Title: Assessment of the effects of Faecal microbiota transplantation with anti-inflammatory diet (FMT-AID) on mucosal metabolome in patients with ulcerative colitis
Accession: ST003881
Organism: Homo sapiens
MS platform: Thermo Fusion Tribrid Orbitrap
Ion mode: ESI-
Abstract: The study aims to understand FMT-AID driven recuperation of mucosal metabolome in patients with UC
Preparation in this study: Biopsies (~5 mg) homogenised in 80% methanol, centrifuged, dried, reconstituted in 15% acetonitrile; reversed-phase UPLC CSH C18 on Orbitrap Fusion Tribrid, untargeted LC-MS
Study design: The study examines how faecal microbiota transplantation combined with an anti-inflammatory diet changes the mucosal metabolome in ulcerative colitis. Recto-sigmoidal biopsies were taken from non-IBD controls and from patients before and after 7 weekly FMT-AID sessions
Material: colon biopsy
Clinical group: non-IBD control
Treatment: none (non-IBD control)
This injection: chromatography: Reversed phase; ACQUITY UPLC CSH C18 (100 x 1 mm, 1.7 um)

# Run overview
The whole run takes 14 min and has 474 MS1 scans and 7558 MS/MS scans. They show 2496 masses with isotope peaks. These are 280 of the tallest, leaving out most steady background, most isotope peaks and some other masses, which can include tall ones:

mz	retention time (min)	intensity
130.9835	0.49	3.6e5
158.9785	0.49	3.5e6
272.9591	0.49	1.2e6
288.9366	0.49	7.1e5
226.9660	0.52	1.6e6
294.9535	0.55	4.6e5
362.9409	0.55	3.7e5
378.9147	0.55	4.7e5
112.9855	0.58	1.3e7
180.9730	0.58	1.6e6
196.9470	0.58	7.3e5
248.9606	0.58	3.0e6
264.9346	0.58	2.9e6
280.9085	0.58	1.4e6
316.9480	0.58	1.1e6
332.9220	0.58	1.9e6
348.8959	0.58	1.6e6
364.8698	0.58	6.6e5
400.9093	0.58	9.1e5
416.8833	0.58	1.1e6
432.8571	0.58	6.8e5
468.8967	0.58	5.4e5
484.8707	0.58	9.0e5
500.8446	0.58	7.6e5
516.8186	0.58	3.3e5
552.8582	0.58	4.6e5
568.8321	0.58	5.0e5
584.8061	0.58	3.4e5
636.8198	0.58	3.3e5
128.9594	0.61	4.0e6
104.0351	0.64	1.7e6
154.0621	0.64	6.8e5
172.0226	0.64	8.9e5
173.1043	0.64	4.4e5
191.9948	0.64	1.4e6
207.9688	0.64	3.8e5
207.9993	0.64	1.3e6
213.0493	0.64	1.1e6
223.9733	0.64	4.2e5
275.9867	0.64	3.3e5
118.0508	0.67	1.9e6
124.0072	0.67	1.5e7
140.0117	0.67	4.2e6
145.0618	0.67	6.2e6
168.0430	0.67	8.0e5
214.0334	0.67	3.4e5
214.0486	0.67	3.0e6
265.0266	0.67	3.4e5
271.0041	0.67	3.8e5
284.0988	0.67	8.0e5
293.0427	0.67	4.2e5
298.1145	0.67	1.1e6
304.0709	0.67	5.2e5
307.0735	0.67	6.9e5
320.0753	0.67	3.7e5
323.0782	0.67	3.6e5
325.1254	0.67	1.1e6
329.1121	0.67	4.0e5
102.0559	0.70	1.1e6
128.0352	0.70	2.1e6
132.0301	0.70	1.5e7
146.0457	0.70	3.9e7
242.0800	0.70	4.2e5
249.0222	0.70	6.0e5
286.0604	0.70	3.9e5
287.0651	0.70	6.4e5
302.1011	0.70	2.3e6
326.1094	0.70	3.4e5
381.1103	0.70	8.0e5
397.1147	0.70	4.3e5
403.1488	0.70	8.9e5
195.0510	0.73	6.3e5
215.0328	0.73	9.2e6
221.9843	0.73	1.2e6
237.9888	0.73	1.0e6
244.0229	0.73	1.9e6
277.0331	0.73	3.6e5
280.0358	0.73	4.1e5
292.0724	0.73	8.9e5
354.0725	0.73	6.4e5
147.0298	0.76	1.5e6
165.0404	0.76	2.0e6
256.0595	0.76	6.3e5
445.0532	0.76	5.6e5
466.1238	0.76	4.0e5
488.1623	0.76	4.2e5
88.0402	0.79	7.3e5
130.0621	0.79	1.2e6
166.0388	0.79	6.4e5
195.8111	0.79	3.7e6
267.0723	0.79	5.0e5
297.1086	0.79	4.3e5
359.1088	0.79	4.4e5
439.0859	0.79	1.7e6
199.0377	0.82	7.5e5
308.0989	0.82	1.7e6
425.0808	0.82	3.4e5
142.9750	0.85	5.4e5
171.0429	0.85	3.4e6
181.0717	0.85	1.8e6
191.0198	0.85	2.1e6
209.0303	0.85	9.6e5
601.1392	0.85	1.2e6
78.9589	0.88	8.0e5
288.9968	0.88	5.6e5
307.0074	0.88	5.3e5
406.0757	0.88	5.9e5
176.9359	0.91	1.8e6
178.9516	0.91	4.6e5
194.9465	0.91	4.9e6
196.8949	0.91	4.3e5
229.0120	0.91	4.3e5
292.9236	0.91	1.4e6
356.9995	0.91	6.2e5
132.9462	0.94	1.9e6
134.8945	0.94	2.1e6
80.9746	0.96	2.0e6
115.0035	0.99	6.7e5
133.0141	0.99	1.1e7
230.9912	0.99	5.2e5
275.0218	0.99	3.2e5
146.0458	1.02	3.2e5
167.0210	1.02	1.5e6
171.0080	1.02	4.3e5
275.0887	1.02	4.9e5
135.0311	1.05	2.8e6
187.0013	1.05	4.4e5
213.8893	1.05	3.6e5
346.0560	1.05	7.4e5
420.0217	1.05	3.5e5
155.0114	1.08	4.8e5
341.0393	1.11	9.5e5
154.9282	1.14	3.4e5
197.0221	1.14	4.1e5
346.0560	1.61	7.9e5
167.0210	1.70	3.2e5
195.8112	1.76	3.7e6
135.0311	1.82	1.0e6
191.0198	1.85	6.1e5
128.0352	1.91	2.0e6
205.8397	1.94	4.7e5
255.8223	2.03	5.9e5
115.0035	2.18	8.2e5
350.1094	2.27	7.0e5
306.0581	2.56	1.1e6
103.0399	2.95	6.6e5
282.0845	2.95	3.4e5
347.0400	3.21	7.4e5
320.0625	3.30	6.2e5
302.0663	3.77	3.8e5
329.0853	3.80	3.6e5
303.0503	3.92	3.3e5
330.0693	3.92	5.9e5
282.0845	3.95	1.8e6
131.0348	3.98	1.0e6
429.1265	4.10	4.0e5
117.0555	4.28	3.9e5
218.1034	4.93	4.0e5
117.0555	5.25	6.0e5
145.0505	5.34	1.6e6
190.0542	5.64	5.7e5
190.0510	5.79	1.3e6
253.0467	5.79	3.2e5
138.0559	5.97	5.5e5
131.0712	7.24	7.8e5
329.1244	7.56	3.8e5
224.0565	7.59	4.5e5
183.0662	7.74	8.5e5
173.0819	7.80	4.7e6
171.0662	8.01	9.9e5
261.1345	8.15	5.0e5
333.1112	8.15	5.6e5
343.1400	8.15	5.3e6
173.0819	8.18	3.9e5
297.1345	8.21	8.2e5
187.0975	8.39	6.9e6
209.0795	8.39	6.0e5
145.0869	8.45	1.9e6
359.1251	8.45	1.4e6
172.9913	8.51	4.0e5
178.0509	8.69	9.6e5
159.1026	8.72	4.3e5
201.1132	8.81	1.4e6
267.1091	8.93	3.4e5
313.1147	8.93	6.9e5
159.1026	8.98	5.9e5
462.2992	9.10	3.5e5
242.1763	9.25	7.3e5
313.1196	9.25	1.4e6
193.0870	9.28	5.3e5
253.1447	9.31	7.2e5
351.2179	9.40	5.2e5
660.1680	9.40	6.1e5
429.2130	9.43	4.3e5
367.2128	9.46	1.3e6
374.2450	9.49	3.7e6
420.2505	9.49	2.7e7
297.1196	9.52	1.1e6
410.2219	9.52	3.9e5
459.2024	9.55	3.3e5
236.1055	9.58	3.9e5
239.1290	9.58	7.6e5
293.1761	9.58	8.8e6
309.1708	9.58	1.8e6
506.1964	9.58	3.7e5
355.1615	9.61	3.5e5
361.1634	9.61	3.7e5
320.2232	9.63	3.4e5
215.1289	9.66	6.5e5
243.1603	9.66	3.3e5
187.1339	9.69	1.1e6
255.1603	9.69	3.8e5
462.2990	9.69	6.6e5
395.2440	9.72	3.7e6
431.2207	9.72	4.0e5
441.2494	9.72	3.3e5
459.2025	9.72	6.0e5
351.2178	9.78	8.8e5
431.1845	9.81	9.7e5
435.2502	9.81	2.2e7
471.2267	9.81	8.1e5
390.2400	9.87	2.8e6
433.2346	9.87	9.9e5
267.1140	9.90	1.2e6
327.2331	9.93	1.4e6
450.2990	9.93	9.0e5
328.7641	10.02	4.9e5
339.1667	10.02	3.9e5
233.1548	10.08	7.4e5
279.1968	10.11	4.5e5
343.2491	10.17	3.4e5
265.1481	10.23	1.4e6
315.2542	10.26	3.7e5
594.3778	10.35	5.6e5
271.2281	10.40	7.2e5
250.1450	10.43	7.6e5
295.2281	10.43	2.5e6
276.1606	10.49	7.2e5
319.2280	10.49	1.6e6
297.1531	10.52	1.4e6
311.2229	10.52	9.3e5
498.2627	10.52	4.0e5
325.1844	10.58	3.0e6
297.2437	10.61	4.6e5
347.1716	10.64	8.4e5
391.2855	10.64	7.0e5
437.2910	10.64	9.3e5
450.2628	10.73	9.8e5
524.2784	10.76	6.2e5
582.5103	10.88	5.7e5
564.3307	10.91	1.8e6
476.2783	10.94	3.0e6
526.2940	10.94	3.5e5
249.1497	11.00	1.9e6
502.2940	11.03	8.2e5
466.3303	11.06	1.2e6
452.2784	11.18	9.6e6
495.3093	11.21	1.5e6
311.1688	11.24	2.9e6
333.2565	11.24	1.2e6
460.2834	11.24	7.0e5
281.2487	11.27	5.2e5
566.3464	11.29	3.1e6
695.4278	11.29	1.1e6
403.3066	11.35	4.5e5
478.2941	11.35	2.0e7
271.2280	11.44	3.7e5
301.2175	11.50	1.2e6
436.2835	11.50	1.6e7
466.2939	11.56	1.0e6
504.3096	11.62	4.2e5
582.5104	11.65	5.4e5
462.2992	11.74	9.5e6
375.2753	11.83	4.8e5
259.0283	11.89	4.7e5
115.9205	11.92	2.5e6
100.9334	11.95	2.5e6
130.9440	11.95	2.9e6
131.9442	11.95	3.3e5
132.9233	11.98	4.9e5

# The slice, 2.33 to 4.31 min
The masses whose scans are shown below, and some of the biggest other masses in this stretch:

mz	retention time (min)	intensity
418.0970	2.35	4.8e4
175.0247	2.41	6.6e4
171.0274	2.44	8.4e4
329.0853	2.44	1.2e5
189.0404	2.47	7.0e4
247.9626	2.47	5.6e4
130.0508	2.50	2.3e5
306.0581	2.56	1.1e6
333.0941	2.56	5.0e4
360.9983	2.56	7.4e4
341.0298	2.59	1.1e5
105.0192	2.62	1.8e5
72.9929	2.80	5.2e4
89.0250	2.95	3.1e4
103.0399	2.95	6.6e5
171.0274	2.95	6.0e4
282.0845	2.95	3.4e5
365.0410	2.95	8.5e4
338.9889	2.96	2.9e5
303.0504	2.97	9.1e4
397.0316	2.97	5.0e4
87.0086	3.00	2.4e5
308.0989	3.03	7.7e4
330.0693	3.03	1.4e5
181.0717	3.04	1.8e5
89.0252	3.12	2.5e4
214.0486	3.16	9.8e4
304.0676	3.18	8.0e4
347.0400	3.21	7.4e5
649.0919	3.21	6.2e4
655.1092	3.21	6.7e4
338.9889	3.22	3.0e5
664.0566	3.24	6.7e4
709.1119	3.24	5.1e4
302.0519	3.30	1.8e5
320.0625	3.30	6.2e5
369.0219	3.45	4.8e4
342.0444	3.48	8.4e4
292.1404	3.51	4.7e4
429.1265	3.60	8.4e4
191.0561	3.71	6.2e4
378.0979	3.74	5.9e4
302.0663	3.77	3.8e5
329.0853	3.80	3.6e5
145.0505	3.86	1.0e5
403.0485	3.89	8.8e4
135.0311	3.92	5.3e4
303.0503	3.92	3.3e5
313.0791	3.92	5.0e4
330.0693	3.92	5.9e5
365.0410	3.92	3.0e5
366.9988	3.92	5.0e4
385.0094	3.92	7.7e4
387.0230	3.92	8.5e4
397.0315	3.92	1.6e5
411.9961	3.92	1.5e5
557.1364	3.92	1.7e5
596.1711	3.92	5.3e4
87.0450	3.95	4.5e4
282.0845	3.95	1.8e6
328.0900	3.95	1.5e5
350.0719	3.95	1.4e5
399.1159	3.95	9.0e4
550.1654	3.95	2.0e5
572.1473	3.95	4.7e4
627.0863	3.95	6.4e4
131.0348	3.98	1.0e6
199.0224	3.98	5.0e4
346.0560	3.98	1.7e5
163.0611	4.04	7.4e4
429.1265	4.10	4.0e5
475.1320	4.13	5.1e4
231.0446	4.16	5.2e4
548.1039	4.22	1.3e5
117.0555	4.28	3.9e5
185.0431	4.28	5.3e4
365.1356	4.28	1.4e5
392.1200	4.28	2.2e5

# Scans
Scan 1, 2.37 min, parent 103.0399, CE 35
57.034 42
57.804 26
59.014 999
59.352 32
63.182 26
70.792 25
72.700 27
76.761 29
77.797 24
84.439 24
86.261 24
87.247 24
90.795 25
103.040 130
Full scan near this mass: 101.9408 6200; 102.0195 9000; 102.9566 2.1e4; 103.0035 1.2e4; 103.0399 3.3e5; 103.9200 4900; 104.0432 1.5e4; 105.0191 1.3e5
The ion is C4H7O3-.
Peak assignments:
  103.040 = C4H7O3- (precursor)
  59.014 = C2H3O2-
  57.034 = C3H5O-

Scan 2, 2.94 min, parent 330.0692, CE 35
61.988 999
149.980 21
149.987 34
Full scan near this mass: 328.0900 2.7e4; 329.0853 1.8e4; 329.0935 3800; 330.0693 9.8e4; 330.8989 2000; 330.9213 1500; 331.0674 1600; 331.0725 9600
No annotation.

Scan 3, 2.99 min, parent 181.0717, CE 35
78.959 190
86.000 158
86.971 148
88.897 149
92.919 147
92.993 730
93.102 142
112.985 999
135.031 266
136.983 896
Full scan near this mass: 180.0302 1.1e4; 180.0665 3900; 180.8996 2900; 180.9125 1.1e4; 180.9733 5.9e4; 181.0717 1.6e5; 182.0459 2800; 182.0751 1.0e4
Best ion formula, uncertain: C6H13O6-. Some main peaks are unassigned, so the spectrum may be mixed.

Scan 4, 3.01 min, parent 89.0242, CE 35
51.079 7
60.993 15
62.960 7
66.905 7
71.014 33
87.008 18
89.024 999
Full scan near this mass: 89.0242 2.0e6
The ion is C3H5O3-.
Peak assignments:
  89.024 = C3H5O3- (precursor)
  71.014 = C3H3O2-
  60.993 = CHO3-

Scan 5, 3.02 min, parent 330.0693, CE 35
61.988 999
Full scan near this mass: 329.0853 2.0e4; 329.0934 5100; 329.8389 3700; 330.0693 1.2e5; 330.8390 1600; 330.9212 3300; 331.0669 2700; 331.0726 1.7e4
Precursor ion composition C10H12N5O8-; no structure assigned.

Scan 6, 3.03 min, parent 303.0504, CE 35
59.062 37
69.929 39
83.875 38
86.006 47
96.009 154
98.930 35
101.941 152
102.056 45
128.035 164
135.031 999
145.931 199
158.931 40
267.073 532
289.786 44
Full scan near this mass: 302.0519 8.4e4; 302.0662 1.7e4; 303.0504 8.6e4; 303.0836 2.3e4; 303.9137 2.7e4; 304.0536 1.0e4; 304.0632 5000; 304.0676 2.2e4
[M+Cl]- of C10H12N4O5, probably Inosine, O=c1nc[nH]c2c1ncn2C1OC(CO)C(O)C1O.
Possible structures for C10H12N4O5 [M+Cl]- (probability):
  Inosine, O=c1nc[nH]c2c1ncn2C1OC(CO)C(O)C1O, p=0.78
  O=c1[nH]cnc2ncn(C3OC(CO)C(O)C3O)c12, p=0.04
  other, p=0.18
Peak assignments:
  267.073 = C10H11N4O5-
  135.031 = C5H3N4O-
  128.035 = C5H6NO3-
  102.056 = C4H8NO2-
  96.009 = C4H2NO2-

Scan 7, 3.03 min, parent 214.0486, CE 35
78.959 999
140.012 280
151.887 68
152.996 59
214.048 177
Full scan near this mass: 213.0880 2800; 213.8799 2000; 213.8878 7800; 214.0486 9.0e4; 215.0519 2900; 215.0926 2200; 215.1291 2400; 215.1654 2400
The ion is C5H13NO6P-. Class: Glycerophospholipids.
Peak assignments:
  214.048 = C5H13NO6P- (precursor)
  152.996 = C3H6O5P-
  140.012 = C2H7NO4P-
  78.959 = O3P-

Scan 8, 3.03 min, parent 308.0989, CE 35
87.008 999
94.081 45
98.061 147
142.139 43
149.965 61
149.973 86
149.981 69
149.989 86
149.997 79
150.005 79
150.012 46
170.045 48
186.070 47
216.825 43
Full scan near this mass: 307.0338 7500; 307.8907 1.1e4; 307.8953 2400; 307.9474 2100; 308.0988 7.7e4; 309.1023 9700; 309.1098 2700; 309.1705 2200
[M-H]- of C11H19NO9; best candidate, uncertain: N-acetylneuraminate, CC(=O)NC1C(O)CC(O)(C(=O)O)OC1C(O)C(O)CO. Class: Organooxygen compounds.
Possible structures for C11H19NO9 [M-H]- (probability):
  N-acetylneuraminate, CC(=O)NC1C(O)CC(O)(C(=O)O)OC1C(O)C(O)CO, p=0.66
  Aceneuramic acid, CC(=O)NC(C(O)CC(=O)C(=O)O)C(O)C(O)C(O)CO, p=0.06
  other, p=0.28
Peak assignments:
  170.045 = C7H8NO4-
  150.005 = C3H4NO6-
  98.061 = C5H8NO-
  87.008 = C3H3O3-

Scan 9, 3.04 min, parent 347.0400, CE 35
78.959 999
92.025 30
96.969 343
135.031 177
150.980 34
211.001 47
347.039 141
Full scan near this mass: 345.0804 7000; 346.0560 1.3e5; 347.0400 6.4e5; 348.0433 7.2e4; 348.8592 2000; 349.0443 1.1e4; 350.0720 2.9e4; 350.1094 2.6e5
[M-H]- of Inosine-5'-monophosphate (C10H13N4O8P); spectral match. O=c1[nH]cnc2c1ncn2C1OC(COP(=O)(O)O)C(O)C1O. Compound class: Nucleosides, nucleotides, and analogues > Purine nucleotides.
Peak assignments:
  347.039 = C10H12N4O8P- (precursor)
  211.001 = C5H8O7P-
  150.980 = C3H4O5P-
  135.031 = C5H3N4O-
  96.969 = H2O4P- dihydrogen phosphate
  92.025 = C4H2N3-
  78.959 = O3P- metaphosphate

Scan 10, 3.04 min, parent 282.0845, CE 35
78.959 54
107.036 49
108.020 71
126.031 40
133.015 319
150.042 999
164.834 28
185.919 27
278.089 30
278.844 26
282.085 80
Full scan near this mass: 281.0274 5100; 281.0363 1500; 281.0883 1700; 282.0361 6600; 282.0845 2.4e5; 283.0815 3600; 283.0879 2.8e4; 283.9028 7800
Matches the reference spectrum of Guanosine. Formula C10H13N5O5, ion [M-H]-, structure N=c1nc(O)c2ncn(C3OC(CO)C(O)C3O)c2[nH]1. Class: Nucleosides, nucleotides, and analogues / Purine nucleosides.
Peak assignments:
  282.085 = C10H12N5O5- (precursor)
  150.042 = C5H4N5O-
  126.031 = C4H4N3O2-
  108.020 = C4H2N3O-
  107.036 = C4H3N4-

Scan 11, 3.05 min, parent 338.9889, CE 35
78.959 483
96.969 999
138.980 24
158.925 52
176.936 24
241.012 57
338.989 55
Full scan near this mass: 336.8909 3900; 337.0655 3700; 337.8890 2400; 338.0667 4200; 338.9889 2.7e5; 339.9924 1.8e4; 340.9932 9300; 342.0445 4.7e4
C6H13O12P2-; most likely C6H14O12P2 as [M-H]-. No structure assigned. Class: Organooxygen compounds.
Peak assignments:
  338.989 = C6H13O12P2- (precursor)
  241.012 = C6H10O8P-
  96.969 = H2O4P-
  78.959 = O3P-

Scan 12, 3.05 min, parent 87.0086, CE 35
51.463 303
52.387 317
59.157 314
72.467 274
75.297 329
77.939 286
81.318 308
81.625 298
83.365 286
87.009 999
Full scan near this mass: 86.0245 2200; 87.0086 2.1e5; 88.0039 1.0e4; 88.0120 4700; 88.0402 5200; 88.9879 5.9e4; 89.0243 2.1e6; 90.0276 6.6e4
Best ion formula, uncertain: C3H3O3-. This ion alone may not settle the call. Some main peaks are unassigned, so the spectrum may be mixed.

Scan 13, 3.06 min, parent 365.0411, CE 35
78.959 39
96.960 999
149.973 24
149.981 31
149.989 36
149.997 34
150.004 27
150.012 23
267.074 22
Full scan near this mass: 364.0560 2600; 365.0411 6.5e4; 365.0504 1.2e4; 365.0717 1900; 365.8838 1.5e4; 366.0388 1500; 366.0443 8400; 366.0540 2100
Likely inorganic or metal-containing ion.

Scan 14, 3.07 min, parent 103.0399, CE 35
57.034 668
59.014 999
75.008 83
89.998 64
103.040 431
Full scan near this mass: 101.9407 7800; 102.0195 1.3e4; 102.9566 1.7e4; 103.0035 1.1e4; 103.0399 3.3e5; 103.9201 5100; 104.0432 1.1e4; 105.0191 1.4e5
The ion is C4H7O3-.
Peak assignments:
  103.040 = C4H7O3- (precursor)
  75.008 = C2H3O3-
  59.014 = C2H3O2-
  57.034 = C3H5O-

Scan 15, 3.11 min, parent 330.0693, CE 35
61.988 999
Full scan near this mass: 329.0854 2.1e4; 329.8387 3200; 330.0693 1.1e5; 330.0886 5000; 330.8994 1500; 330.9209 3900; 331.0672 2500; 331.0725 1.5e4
Appears at about the same time as scan 6, and the two masses fit one molecule, C10H12N4O5, as [M+Cl]- there and [M+NO3]- here. The ion is then C10H12N5O8-.

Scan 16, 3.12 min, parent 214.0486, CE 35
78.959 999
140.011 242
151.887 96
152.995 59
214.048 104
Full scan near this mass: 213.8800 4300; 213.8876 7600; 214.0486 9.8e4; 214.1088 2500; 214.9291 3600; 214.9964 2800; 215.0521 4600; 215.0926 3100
The ion is C5H13NO6P-. Class: Glycerophospholipids.
Peak assignments:
  214.048 = C5H13NO6P- (precursor)
  152.995 = C3H6O5P-
  140.011 = C2H7NO4P-
  78.959 = O3P-

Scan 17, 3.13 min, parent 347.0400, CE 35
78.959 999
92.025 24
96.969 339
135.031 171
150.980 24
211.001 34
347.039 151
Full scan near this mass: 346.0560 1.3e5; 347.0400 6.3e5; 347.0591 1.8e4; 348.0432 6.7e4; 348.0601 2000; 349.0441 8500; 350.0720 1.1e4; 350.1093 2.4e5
Putatively Inosine-5'-monophosphate (C10H13N4O8P, [M-H]-): O=c1[nH]cnc2c1ncn2C1OC(COP(=O)(O)O)C(O)C1O Regioisomers cannot be ruled out by MS2. (Nucleosides, nucleotides, and analogues > Purine nucleotides).
Peak assignments:
  347.039 = C10H12N4O8P- (precursor)
  211.001 = C5H8O7P-
  150.980 = C3H4O5P-
  135.031 = C5H3N4O-
  96.969 = H2O4P- dihydrogen phosphate
  92.025 = C4H2N3-
  78.959 = O3P- metaphosphate

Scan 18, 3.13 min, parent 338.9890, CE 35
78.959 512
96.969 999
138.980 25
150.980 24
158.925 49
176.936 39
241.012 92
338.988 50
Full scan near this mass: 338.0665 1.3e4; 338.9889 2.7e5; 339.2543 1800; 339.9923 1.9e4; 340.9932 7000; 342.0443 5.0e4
C6H13O12P2-; most likely C6H14O12P2 as [M-H]-. No structure assigned. Class: Organooxygen compounds.
Peak assignments:
  338.988 = C6H13O12P2- (precursor)
  241.012 = C6H10O8P-
  96.969 = H2O4P-
  78.959 = O3P-

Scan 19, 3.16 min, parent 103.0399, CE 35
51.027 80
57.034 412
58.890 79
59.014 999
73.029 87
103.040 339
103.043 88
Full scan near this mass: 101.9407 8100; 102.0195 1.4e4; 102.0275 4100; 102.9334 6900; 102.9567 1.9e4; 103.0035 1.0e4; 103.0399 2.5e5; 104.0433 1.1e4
The ion is C4H7O3-.
Peak assignments:
  103.040 = C4H7O3- (precursor)
  73.029 = C3H5O2-
  59.014 = C2H3O2-
  57.034 = C3H5O-

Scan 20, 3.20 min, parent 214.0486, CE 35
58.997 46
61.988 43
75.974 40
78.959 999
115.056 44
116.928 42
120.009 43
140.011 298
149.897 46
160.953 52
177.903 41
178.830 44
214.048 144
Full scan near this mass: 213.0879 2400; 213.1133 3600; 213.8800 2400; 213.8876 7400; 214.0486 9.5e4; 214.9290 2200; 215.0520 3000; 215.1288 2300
The ion is C5H13NO6P-.
Peak assignments:
  214.048 = C5H13NO6P- (precursor)
  140.011 = C2H7NO4P-
  78.959 = O3P-

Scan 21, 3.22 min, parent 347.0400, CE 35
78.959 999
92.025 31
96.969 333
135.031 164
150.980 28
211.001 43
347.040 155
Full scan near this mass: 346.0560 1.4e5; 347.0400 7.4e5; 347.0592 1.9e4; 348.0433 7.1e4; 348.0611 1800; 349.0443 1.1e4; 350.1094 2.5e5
[M-H]-, C10H13N4O8P, O=c1[nH]cnc2c1ncn2C1OC(COP(=O)(O)O)C(O)C1O, Inosine-5'-monophosphate [level 2]. Compound class: Nucleosides, nucleotides, and analogues > Purine nucleotides.
Peak assignments:
  347.040 = C10H12N4O8P- (precursor)
  211.001 = C5H8O7P-
  150.980 = C3H4O5P-
  135.031 = C5H3N4O-
  96.969 = H2O4P- dihydrogen phosphate
  92.025 = C4H2N3-
  78.959 = O3P- metaphosphate

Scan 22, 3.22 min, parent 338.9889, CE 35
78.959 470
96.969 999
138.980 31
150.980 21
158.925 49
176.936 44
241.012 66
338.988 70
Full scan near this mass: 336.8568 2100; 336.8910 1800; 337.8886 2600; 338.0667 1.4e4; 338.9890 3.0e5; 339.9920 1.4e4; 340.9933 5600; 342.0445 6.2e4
C6H13O12P2-; most likely C6H14O12P2 as [M-H]-. No structure assigned. Class: Organooxygen compounds.
Peak assignments:
  338.988 = C6H13O12P2- (precursor)
  241.012 = C6H10O8P-
  96.969 = H2O4P-
  78.959 = O3P-

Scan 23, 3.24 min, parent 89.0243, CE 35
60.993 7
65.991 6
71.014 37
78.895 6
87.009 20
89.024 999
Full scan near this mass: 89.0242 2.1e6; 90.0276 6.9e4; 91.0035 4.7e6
The ion is C3H5O3-.
Peak assignments:
  89.024 = C3H5O3- (precursor)
  71.014 = C3H3O2-
  60.993 = CHO3-

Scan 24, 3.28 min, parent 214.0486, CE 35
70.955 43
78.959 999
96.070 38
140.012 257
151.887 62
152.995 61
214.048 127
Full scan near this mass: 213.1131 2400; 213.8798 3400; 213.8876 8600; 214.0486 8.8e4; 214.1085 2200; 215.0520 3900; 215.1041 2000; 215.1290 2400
The ion is C5H13NO6P-. Class: Glycerophospholipids.
Peak assignments:
  214.048 = C5H13NO6P- (precursor)
  152.995 = C3H6O5P-
  140.012 = C2H7NO4P-
  78.959 = O3P-

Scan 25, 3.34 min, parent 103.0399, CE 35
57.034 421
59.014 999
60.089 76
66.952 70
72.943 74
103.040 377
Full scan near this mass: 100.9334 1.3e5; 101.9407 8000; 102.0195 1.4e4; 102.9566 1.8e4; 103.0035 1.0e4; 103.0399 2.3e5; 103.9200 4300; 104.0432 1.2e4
The ion is C4H7O3-.
Peak assignments:
  103.040 = C4H7O3- (precursor)
  59.014 = C2H3O2-
  57.034 = C3H5O-

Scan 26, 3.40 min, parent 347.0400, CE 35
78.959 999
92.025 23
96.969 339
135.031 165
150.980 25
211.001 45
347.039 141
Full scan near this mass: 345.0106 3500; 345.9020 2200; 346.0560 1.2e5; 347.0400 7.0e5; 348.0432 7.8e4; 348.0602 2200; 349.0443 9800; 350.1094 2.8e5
[M-H]-, C10H13N4O8P, O1C(COP(=O)(O)O)C(O)C(O)C1n1cnc2c(=O)[nH]cnc21, Inosine-5'-monophosphate [level 2]. Belongs to Nucleosides, nucleotides, and analogues > Purine nucleotides.
Peak assignments:
  347.039 = C10H12N4O8P- (precursor)
  211.001 = C5H8O7P-
  150.980 = C3H4O5P-
  135.031 = C5H3N4O-
  96.969 = H2O4P- dihydrogen phosphate
  92.025 = C4H2N3-
  78.959 = O3P- metaphosphate

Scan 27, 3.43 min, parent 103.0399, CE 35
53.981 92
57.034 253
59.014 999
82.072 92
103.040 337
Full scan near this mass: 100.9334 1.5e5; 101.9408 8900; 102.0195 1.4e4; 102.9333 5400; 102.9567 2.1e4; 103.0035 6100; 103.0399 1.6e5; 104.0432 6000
The ion is C4H7O3-. Class: Hydroxy acids and derivatives.
Peak assignments:
  103.040 = C4H7O3- (precursor)
  59.014 = C2H3O2-
  57.034 = C3H5O-

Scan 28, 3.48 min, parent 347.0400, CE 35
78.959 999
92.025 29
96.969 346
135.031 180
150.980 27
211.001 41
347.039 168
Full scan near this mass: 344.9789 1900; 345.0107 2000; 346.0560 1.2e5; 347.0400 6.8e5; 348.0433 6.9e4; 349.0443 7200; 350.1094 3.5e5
Inosine-5'-monophosphate, C10H13N4O8P, [M-H]-, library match (level 2). SMILES O=c1[nH]cnc2c1ncn2C1OC(COP(=O)(O)O)C(O)C1O.
Peak assignments:
  347.039 = C10H12N4O8P- (precursor)
  211.001 = C5H8O7P-
  150.980 = C3H4O5P-
  135.031 = C5H3N4O-
  96.969 = H2O4P- dihydrogen phosphate
  92.025 = C4H2N3-
  78.959 = O3P- metaphosphate

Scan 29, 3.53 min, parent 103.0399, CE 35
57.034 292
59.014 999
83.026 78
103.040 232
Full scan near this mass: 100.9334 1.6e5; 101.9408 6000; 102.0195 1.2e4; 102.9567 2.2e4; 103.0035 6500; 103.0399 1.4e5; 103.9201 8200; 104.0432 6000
The ion is C4H7O3-.
Peak assignments:
  103.040 = C4H7O3- (precursor)
  59.014 = C2H3O2-
  57.034 = C3H5O-

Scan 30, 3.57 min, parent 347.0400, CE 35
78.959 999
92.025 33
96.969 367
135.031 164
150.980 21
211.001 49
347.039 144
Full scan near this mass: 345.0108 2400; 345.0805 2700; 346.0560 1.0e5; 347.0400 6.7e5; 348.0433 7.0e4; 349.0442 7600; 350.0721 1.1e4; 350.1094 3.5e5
Level 2: Inosine-5'-monophosphate | C10H13N4O8P | [M-H]- | O=c1[nH]cnc2c1ncn2C1OC(COP(=O)(O)O)C(O)C1O. Belongs to Purine nucleotides.
Peak assignments:
  347.039 = C10H12N4O8P- (precursor)
  211.001 = C5H8O7P-
  150.980 = C3H4O5P-
  135.031 = C5H3N4O-
  96.969 = H2O4P- dihydrogen phosphate
  92.025 = C4H2N3-
  78.959 = O3P- metaphosphate

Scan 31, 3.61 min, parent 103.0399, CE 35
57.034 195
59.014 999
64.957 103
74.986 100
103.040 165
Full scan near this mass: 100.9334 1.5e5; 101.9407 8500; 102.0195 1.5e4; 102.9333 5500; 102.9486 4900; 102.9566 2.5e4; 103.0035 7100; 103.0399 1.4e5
The ion is C4H7O3-.
Peak assignments:
  103.040 = C4H7O3- (precursor)
  59.014 = C2H3O2-
  57.034 = C3H5O-

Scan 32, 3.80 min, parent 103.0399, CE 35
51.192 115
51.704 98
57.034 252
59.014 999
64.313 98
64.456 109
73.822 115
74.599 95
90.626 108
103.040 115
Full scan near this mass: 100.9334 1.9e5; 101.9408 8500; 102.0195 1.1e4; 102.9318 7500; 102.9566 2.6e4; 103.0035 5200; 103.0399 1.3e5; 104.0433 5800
The ion is C4H7O3-.
Peak assignments:
  103.040 = C4H7O3- (precursor)
  59.014 = C2H3O2-
  57.034 = C3H5O-

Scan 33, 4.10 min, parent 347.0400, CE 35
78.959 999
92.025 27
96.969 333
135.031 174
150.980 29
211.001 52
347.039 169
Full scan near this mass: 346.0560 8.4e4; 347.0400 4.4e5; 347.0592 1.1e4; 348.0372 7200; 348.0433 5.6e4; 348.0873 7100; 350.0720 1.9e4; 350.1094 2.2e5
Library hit: Inosine-5'-monophosphate; C10H13N4O8P; [M-H]-; O=c1[nH]cnc2c1ncn2C1OC(COP(=O)(O)O)C(O)C1O.
Peak assignments:
  347.039 = C10H12N4O8P- (precursor)
  150.980 = C3H4O5P-
  135.031 = C5H3N4O-
  96.969 = H2O4P- dihydrogen phosphate
  92.025 = C4H2N3-
  78.959 = O3P- metaphosphate

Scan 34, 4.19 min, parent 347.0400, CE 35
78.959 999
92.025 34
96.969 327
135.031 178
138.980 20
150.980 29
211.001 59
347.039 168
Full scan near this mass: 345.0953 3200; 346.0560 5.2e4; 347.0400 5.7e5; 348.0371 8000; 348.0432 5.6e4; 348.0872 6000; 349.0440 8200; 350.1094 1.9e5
Putatively Inosine-5'-monophosphate (C10H13N4O8P, [M-H]-): O=c1[nH]cnc2c1ncn2C1OC(COP(=O)(O)O)C(O)C1O.
Peak assignments:
  347.039 = C10H12N4O8P- (precursor)
  211.001 = C5H8O7P-
  150.980 = C3H4O5P-
  135.031 = C5H3N4O-
  96.969 = H2O4P- dihydrogen phosphate
  92.025 = C4H2N3-
  78.959 = O3P- metaphosphate

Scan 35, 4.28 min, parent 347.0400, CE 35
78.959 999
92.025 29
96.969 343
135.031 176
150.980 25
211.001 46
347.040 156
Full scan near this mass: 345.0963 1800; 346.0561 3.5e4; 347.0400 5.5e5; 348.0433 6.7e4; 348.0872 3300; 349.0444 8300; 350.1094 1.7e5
Putatively Inosine-5'-monophosphate (C10H13N4O8P, [M-H]-): O=c1[nH]cnc2c1ncn2C1OC(COP(=O)(O)O)C(O)C1O.
Peak assignments:
  347.040 = C10H12N4O8P- (precursor)
  211.001 = C5H8O7P-
  150.980 = C3H4O5P-
  135.031 = C5H3N4O-
  96.969 = H2O4P- dihydrogen phosphate
  92.025 = C4H2N3-
  78.959 = O3P- metaphosphate

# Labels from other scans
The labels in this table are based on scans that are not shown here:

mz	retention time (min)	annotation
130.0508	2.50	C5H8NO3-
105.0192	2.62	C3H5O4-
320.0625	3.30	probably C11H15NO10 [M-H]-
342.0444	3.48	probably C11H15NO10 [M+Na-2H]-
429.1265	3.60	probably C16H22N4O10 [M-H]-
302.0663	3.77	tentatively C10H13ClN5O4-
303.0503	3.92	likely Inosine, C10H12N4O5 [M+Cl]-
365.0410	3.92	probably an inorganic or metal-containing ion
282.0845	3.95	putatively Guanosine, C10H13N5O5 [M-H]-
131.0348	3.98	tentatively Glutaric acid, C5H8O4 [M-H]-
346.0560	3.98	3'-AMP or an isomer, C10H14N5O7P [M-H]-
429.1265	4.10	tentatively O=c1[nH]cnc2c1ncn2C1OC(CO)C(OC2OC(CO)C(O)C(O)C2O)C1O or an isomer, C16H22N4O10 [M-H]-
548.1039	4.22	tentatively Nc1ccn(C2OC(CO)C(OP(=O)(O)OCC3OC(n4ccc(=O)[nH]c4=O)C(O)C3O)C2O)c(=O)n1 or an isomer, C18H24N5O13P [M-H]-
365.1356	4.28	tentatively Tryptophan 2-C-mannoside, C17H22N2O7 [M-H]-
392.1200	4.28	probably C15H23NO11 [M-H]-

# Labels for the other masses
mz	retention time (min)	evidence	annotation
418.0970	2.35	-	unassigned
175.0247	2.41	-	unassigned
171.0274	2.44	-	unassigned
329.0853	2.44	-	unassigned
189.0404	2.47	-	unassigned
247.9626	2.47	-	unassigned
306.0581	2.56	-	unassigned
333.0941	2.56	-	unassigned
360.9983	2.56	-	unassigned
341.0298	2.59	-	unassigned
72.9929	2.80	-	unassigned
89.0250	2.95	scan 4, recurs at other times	C3H5O3- (perhaps background, or a peak's tail)
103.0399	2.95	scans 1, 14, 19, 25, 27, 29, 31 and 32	C4H7O3-
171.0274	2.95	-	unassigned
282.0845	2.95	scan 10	putatively Guanosine, C10H13N5O5 [M-H]-
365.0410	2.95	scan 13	probably an inorganic or metal-containing ion
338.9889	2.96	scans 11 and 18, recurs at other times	probably C6H14O12P2 [M-H]- (perhaps background, or a peak's tail)
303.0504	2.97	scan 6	likely Inosine, C10H12N4O5 [M+Cl]-
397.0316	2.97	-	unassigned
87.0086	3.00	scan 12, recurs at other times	tentatively C3H3O3- (the spectrum may be mixed) (perhaps background, or a peak's tail)
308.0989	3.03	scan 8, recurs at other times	tentatively N-acetylneuraminate, C11H19NO9 [M-H]- (perhaps background, or a peak's tail)
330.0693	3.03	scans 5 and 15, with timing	probably [M+NO3]- of the molecule that gives 303.0504 (likely Inosine)
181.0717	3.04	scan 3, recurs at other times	tentatively C6H13O6- (the spectrum may be mixed) (perhaps background, or a peak's tail)
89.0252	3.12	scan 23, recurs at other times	C3H5O3- (perhaps background, or a peak's tail)
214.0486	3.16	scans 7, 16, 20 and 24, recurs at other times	C5H13NO6P- (perhaps background, or a peak's tail)
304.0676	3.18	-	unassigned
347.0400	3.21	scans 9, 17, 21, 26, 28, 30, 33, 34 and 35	putatively Inosine-5'-monophosphate, C10H13N4O8P [M-H]-
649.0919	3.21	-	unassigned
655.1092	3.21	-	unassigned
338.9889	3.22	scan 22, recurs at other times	probably C6H14O12P2 [M-H]- (perhaps background, or a peak's tail)
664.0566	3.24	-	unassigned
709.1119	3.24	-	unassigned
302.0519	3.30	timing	probably [M-H-H2O]- of the molecule that gives 320.0625 (C11H15NO10)
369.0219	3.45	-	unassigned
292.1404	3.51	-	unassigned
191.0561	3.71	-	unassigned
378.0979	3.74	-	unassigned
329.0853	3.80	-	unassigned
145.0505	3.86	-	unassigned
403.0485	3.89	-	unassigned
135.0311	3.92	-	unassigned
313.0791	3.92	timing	probably [M+HCOO]- of the molecule that gives 303.0503 (likely Inosine)
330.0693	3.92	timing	probably [M+NO3]- of the molecule that gives 303.0503 (likely Inosine)
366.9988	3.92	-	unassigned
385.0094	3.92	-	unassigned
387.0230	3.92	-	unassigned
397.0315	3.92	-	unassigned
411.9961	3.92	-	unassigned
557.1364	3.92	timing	probably [2M+Na-2H]- of the molecule that gives 303.0503 (likely Inosine)
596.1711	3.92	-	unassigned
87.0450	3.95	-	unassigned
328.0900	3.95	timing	probably [M+HCOO]- of the molecule that gives 282.0845 (putatively Guanosine)
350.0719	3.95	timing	probably [M-H+HCOONa]- of the molecule that gives 282.0845 (putatively Guanosine)
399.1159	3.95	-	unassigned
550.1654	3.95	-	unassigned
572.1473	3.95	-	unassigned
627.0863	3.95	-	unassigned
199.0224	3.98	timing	probably [M-H+HCOONa]- of the molecule that gives 131.0348 (tentatively Glutaric acid)
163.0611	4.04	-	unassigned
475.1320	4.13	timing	probably [M+HCOO]- of the molecule that gives 429.1265 (C16H22N4O10)
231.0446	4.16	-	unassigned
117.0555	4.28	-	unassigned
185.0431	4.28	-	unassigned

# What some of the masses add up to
- At 2.97 min, 2 masses probably come from one molecule, likely Inosine (C10H12N4O5): 303.0504 [M+Cl]- and 330.0693 [M+NO3]-.
- At 3.30 min, 2 masses probably come from one molecule, C11H15NO10: 320.0625 [M-H]- and 302.0519 [M-H-H2O]-.
- At 3.92 min, 4 masses probably come from one molecule, likely Inosine (C10H12N4O5): 303.0503 [M+Cl]-, 313.0791 [M+HCOO]-, 330.0693 [M+NO3]- and 557.1364 [2M+Na-2H]-.
- At 3.95 min, 3 masses probably come from one molecule, putatively Guanosine (C10H13N5O5): 282.0845 [M-H]-, 328.0900 [M+HCOO]- and 350.0719 [M-H+HCOONa]-.
- At 3.98 min, 2 masses probably come from one molecule, tentatively Glutaric acid (C5H8O4): 131.0348 [M-H]- and 199.0224 [M-H+HCOONa]-.
- At 4.10 min, 2 masses probably come from one molecule, tentatively O=c1[nH]cnc2c1ncn2C1OC(CO)C(OC2OC(CO)C(O)C(O)C2O)C1O or an isomer (C16H22N4O10): 429.1265 [M-H]- and 475.1320 [M+HCOO]-.